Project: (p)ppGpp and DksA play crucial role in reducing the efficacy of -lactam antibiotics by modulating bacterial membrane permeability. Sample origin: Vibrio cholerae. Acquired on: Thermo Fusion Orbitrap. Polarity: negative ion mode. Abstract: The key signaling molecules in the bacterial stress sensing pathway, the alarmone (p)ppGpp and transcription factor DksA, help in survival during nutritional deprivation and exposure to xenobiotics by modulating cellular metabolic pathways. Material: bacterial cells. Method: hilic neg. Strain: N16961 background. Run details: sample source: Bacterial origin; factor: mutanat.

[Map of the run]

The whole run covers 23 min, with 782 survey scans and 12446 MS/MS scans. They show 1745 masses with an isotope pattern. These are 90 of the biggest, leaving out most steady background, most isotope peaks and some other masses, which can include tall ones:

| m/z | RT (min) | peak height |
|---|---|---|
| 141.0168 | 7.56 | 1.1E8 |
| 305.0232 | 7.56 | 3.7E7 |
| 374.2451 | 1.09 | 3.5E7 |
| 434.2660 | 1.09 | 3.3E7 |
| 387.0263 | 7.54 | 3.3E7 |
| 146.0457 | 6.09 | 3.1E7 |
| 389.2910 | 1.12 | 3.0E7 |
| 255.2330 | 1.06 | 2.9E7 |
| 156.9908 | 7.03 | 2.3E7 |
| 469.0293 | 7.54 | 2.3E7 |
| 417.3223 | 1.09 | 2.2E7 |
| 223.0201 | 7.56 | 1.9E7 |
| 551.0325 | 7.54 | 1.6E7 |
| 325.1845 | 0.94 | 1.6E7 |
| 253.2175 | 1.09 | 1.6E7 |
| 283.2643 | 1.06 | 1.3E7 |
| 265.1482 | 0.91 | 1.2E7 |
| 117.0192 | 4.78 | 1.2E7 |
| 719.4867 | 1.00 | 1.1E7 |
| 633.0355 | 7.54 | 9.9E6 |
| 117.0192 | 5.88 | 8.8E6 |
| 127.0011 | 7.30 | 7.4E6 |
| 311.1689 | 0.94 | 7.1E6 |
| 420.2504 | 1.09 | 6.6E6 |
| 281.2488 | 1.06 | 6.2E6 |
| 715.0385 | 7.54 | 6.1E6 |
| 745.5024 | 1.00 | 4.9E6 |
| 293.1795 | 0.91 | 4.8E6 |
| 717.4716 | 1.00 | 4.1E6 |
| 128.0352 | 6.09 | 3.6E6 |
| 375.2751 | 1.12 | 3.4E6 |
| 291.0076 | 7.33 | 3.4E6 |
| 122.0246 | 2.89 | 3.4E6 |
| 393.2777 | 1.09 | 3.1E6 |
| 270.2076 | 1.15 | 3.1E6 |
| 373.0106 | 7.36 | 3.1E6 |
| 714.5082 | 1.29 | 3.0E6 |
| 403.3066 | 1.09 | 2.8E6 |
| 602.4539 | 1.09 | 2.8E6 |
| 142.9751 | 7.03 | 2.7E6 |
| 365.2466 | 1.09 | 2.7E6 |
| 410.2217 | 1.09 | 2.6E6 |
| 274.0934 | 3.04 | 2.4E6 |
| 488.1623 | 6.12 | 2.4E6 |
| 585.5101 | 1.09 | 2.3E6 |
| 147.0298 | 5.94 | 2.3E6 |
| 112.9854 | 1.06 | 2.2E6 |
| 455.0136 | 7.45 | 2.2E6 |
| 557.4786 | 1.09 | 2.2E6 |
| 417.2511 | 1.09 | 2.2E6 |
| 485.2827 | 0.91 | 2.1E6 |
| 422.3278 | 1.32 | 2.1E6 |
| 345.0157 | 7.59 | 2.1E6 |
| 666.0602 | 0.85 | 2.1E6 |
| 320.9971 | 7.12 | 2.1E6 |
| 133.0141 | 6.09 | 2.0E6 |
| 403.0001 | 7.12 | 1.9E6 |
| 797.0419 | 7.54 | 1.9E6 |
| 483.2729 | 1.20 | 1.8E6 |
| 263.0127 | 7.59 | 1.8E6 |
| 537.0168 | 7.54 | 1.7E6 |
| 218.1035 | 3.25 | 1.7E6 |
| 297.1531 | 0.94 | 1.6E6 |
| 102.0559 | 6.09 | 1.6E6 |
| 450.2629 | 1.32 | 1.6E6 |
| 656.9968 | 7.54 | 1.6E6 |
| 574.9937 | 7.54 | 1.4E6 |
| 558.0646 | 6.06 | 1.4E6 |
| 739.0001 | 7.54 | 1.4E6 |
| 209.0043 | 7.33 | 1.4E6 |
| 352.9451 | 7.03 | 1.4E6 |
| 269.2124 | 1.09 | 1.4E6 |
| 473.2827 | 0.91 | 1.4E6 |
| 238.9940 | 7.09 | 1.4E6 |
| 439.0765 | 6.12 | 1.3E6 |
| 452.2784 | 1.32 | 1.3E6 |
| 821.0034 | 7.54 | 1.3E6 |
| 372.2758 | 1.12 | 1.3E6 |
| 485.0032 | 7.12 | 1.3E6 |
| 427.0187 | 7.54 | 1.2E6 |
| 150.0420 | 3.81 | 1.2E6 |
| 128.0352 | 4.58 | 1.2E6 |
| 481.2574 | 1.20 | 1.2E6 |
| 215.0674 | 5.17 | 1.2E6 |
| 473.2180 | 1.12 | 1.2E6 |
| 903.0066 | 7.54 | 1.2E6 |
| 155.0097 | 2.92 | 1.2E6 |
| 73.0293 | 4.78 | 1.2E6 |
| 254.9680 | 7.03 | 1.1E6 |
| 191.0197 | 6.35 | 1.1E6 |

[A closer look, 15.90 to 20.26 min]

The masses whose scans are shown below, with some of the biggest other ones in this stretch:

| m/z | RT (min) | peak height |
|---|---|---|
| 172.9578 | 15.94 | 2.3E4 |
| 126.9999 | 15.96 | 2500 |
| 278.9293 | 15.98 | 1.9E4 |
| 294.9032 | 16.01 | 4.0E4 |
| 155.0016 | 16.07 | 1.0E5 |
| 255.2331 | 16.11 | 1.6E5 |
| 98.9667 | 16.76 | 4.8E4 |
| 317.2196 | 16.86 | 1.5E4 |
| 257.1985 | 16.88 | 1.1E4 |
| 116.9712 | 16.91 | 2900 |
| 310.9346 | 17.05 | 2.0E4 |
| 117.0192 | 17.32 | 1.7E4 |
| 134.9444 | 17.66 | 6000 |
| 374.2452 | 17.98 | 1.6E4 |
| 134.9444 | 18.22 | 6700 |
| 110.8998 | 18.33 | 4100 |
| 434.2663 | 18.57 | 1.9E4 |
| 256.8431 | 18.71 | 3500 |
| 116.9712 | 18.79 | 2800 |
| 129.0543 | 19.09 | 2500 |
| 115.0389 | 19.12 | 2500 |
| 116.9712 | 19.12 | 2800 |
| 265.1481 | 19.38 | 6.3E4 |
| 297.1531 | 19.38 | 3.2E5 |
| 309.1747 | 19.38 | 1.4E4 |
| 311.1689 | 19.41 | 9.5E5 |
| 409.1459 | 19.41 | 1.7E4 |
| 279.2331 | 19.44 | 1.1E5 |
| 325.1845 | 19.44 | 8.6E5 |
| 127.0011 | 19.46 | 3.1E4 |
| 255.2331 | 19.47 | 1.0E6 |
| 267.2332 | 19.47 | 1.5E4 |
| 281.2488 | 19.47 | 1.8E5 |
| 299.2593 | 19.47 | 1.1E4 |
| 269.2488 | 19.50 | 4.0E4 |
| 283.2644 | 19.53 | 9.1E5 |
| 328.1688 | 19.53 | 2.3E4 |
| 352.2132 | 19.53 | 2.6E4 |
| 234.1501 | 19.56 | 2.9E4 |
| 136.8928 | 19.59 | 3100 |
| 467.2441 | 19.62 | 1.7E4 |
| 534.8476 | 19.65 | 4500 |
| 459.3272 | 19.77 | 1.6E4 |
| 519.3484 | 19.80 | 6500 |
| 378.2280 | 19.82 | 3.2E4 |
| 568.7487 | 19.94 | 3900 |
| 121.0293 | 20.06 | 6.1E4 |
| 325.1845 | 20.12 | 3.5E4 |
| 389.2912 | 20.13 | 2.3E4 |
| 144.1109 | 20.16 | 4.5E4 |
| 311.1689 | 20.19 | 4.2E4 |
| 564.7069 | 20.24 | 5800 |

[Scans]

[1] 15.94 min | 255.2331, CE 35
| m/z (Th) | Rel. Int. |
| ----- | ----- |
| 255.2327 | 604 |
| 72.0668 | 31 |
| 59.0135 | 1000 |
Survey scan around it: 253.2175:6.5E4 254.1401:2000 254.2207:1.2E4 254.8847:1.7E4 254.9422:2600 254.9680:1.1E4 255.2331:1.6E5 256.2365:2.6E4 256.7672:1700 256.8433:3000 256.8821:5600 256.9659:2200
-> Likely formula C16H32O2 ([M-H]-, ion C16H31O2-). (p = 0.73).
Ranked candidates for C16H32O2 [M-H]-:
25% Tetradecyl acetate, CCCCCCCCCCCCCCOC(C)=O
75% none of these
Peak formulas, by exact mass:
m/z 59.0135 C2H3O2-
m/z 255.2327 precursor

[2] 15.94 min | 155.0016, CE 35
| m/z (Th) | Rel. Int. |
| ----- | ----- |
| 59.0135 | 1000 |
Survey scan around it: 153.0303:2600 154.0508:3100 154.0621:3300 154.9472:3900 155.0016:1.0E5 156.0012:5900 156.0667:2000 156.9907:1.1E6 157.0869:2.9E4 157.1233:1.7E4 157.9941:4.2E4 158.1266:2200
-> Best ion formula, uncertain: C3H7O5S-. This spectrum alone may not be enough to confirm it. (p = 0.78).
Ranked candidates for C3H8O5S [M-H]-:
45% LLQ, O=S(=O)(O)CC(O)CO
3% 2,2-dihydroxypropane-1-sulfonic acid, CC(O)(O)CS(=O)(=O)O
52% none of these
Peak formulas, by exact mass:
m/z 59.0135 C2H3O2- (CH4O3S lost)

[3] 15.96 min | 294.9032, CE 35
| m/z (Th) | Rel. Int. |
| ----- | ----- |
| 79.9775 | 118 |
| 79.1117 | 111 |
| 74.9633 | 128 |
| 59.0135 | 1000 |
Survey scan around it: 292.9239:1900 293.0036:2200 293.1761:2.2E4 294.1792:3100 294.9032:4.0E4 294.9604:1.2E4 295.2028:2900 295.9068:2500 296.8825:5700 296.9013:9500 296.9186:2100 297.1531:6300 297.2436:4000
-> Likely salt cluster ion: C4H6O8ClK2-. A better scan would help confirm this. (p = 0.93)

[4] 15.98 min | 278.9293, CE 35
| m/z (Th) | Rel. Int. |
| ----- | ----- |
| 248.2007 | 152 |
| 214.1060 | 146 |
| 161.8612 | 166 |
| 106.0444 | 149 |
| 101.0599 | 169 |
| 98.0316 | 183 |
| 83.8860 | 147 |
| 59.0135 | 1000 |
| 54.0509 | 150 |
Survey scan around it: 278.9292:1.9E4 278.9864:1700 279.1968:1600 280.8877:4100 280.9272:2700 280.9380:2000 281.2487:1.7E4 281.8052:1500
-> Likely salt cluster ion: C4H6O8ClNaK-. A better scan would help confirm this. (p = 0.95)

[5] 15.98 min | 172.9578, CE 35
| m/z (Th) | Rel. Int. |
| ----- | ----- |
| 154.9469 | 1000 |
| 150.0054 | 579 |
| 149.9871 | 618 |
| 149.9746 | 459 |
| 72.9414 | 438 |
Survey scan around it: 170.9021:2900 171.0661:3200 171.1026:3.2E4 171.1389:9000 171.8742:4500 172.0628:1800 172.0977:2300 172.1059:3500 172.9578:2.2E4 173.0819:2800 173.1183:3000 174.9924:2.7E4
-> Reads as inorganic or metal-containing ion. (p = 0.80)

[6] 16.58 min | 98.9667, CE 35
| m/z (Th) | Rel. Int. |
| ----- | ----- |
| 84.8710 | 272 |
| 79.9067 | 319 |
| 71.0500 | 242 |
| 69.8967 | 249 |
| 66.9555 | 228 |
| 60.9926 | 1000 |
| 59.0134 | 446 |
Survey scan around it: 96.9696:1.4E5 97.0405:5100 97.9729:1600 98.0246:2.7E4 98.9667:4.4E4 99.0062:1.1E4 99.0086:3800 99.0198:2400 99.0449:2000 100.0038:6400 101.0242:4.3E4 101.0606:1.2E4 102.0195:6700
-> Not annotated.

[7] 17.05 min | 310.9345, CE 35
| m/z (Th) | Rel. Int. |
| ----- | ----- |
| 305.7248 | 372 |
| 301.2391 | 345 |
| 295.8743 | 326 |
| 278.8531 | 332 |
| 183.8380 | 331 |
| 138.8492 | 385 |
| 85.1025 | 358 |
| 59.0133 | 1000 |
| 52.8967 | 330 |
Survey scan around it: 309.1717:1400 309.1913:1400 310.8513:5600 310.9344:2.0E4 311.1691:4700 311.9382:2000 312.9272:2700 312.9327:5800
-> Reads as inorganic or metal-containing ion. (p = 0.65)

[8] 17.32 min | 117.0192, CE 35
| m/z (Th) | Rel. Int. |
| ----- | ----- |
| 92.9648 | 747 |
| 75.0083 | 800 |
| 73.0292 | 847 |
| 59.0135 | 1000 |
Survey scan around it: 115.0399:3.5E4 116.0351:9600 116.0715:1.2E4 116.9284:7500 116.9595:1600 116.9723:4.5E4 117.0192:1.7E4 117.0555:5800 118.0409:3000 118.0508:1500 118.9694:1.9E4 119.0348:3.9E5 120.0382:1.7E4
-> Best ion formula, uncertain: C4H5O4-. (p = 0.68) The spectrum may be mixed.
Peak formulas, by exact mass:
m/z 59.0135 C2H3O2- (C2H2O2 lost)
m/z 73.0292 C3H5O2- (CO2 lost)
m/z 75.0083 C2H3O3- (C2H2O lost)

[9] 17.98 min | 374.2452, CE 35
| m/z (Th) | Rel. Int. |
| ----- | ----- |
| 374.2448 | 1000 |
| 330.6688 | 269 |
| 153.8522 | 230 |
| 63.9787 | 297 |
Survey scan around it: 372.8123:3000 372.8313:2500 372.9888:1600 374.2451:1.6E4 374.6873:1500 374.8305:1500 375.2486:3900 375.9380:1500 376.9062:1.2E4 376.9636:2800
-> Best ion formula, uncertain: C21H32N3O3-. Another ion of the same compound would help confirm this.

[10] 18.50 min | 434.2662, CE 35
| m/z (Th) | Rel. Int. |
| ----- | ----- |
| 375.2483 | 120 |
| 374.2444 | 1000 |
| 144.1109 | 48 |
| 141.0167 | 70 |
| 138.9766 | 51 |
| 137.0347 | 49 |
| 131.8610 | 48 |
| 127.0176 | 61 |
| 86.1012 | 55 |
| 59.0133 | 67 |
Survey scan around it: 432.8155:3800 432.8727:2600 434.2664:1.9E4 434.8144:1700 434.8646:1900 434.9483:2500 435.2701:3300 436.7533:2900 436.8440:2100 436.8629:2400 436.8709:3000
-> Best ion formula, uncertain: C23H36N3O5-. A better scan would help confirm this. (p = 0.69).
Peak formulas, by exact mass:
m/z 59.0133 C2H3O2-
m/z 137.0347 C6H5N2O2-
m/z 374.2444 C21H32N3O3- (C2H4O2 lost)

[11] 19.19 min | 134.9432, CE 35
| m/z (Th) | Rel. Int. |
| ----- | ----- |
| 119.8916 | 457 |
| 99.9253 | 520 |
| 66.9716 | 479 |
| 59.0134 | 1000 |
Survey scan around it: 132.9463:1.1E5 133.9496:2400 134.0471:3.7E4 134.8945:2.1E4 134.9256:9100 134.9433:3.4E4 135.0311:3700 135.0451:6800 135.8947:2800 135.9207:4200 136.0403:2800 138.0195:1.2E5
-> Reads as inorganic or metal-containing ion. (p = 0.65) The spectrum may be mixed.

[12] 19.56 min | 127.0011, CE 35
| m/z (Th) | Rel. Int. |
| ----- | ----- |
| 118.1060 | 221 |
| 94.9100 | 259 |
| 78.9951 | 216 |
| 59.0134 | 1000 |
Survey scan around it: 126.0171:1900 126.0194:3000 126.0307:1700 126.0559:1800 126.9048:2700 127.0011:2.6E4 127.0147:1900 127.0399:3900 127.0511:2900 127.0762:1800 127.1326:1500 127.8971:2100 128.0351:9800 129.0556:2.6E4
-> Best ion formula, uncertain: C3H4NaO4-. Another ion of the same compound would help confirm this. (p = 0.70).
Peak formulas, by exact mass:
m/z 59.0134 C2H3O2- (CHNaO2 lost)

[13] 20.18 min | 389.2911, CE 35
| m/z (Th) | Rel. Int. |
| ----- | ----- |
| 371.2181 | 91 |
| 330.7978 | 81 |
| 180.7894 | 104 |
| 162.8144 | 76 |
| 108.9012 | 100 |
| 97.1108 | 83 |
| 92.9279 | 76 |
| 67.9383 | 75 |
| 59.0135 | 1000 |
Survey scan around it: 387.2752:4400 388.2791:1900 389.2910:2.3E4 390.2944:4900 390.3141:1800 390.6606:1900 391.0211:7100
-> The ion is C21H41O6-. A better scan would help confirm this. (p = 0.94).
Peak formulas, by exact mass:
m/z 59.0135 C2H3O2-

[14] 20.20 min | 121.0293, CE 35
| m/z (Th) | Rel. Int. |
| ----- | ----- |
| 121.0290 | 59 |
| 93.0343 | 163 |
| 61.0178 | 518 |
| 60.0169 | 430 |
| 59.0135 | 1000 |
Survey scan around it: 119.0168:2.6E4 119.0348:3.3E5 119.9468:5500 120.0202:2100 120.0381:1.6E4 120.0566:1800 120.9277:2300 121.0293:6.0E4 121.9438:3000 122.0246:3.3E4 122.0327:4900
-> Likely formula C7H6O2 ([M-H]-, ion C7H5O2-).

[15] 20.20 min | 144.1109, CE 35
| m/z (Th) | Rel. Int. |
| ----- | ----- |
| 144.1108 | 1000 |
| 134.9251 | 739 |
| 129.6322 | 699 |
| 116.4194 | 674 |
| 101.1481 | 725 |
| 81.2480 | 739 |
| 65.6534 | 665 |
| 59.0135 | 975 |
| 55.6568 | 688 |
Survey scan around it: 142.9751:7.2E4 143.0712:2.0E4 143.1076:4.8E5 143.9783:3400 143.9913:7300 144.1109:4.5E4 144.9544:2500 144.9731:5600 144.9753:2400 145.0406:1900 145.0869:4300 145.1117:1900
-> Best ion formula, uncertain: C8H15O2-. What was isolated is the M+1 isotope of that ion.

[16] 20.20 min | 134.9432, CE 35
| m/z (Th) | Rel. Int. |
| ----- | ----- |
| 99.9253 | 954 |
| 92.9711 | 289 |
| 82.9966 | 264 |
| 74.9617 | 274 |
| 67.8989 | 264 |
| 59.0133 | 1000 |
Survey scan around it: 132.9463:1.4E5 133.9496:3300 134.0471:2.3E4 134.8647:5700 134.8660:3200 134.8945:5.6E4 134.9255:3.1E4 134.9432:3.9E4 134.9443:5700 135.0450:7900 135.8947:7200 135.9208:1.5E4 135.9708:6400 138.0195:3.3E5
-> Reads as inorganic or metal-containing ion. (p = 0.65) The spectrum may be mixed.

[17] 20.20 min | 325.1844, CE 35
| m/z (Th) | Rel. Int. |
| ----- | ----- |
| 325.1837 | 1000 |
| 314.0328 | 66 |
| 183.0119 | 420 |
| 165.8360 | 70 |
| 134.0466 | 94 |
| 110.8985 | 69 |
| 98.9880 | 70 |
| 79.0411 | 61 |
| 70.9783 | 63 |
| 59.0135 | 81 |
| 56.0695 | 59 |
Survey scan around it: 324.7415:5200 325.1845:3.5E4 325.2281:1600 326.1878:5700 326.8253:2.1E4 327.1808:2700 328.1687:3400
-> Best ion formula, uncertain: C18H29O3S-. A better scan would help confirm this.

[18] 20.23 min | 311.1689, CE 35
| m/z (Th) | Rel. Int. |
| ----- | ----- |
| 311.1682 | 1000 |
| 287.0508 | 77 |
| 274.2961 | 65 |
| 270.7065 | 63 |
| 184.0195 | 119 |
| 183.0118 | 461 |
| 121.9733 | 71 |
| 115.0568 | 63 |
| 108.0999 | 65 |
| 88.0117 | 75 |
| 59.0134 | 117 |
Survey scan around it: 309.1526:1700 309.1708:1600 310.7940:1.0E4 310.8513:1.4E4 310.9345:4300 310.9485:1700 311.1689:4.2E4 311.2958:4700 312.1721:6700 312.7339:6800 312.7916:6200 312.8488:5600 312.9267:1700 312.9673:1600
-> Best ion formula, uncertain: C17H27O3S-. A better scan would help confirm this. (p = 0.85).
Ranked candidates for C17H28O3S [M-H]-:
13% 4-undecan-3-ylbenzenesulfonic acid, CCCCCCCCC(CC)c1ccc(S(=O)(=O)O)cc1
7% 4-undecylbenzenesulfonic acid, CCCCCCCCCCCc1ccc(S(=O)(=O)O)cc1
3% C11-LAS, CCCCCCC(CCCC)c1ccc(S(=O)(=O)O)cc1
3% 4-undecan-2-ylbenzenesulfonic acid, CCCCCCCCCC(C)c1ccc(S(=O)(=O)O)cc1
74% none of these
Peak formulas, by exact mass:
m/z 59.0134 C2H3O2-
m/z 183.0118 C8H7O3S-
m/z 184.0195 C8H8O3S-•
m/z 311.1682 precursor

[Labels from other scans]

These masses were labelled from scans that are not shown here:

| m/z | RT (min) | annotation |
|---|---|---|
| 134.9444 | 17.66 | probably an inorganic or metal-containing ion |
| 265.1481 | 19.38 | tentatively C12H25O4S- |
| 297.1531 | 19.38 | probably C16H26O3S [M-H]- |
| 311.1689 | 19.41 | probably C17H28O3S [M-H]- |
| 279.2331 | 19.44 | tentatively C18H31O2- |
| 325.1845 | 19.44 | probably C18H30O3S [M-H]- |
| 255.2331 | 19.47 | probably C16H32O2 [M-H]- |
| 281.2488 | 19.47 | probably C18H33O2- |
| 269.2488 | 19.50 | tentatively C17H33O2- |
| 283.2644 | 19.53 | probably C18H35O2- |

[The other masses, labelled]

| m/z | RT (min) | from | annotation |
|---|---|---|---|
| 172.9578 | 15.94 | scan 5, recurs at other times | probably an inorganic or metal-containing ion (perhaps background, or a peak's tail) |
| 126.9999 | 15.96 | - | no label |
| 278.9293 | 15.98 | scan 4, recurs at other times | probably a salt cluster ion (perhaps background, or a peak's tail) |
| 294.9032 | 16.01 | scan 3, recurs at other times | probably a salt cluster ion (perhaps background, or a peak's tail) |
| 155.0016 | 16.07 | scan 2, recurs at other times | tentatively C3H7O5S- (perhaps background, or a peak's tail) |
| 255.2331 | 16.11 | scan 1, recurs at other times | probably C16H32O2 [M-H]- (perhaps background, or a peak's tail) |
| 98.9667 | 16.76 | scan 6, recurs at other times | no label (perhaps background, or a peak's tail) |
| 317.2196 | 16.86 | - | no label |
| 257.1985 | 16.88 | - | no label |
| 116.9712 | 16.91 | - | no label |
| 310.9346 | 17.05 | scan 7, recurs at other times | probably an inorganic or metal-containing ion (perhaps background, or a peak's tail) |
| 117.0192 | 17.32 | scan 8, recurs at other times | tentatively C4H5O4- (the spectrum may be mixed) (perhaps background, or a peak's tail) |
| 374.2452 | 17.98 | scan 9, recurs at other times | tentatively C21H32N3O3- (perhaps background, or a peak's tail) |
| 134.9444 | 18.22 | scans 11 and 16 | probably an inorganic or metal-containing ion |
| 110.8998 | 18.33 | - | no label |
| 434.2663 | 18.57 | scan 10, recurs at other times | tentatively C23H36N3O5- (perhaps background, or a peak's tail) |
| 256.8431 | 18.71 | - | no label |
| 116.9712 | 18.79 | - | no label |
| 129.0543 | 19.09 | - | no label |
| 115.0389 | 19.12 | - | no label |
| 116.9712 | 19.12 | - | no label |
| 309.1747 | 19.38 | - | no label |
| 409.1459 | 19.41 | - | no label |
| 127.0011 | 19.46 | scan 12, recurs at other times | tentatively C3H4NaO4- (perhaps background, or a peak's tail) |
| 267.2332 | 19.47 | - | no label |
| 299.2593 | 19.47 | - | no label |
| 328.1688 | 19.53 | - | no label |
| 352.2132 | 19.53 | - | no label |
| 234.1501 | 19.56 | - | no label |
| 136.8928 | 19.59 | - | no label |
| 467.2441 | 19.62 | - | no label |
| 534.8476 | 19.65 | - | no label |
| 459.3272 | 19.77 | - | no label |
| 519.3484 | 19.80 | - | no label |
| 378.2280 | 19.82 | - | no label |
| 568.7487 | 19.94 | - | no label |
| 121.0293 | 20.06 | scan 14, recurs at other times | probably C7H6O2 [M-H]- (perhaps background, or a peak's tail) |
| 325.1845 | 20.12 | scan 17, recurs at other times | tentatively C18H29O3S- (perhaps background, or a peak's tail) |
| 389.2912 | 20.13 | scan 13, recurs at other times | probably C21H41O6- (perhaps background, or a peak's tail) |
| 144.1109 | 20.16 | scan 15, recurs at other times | perhaps an isotope peak of C8H15O2- (perhaps background, or a peak's tail) |
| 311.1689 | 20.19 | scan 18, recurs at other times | tentatively C17H27O3S- (perhaps background, or a peak's tail) |
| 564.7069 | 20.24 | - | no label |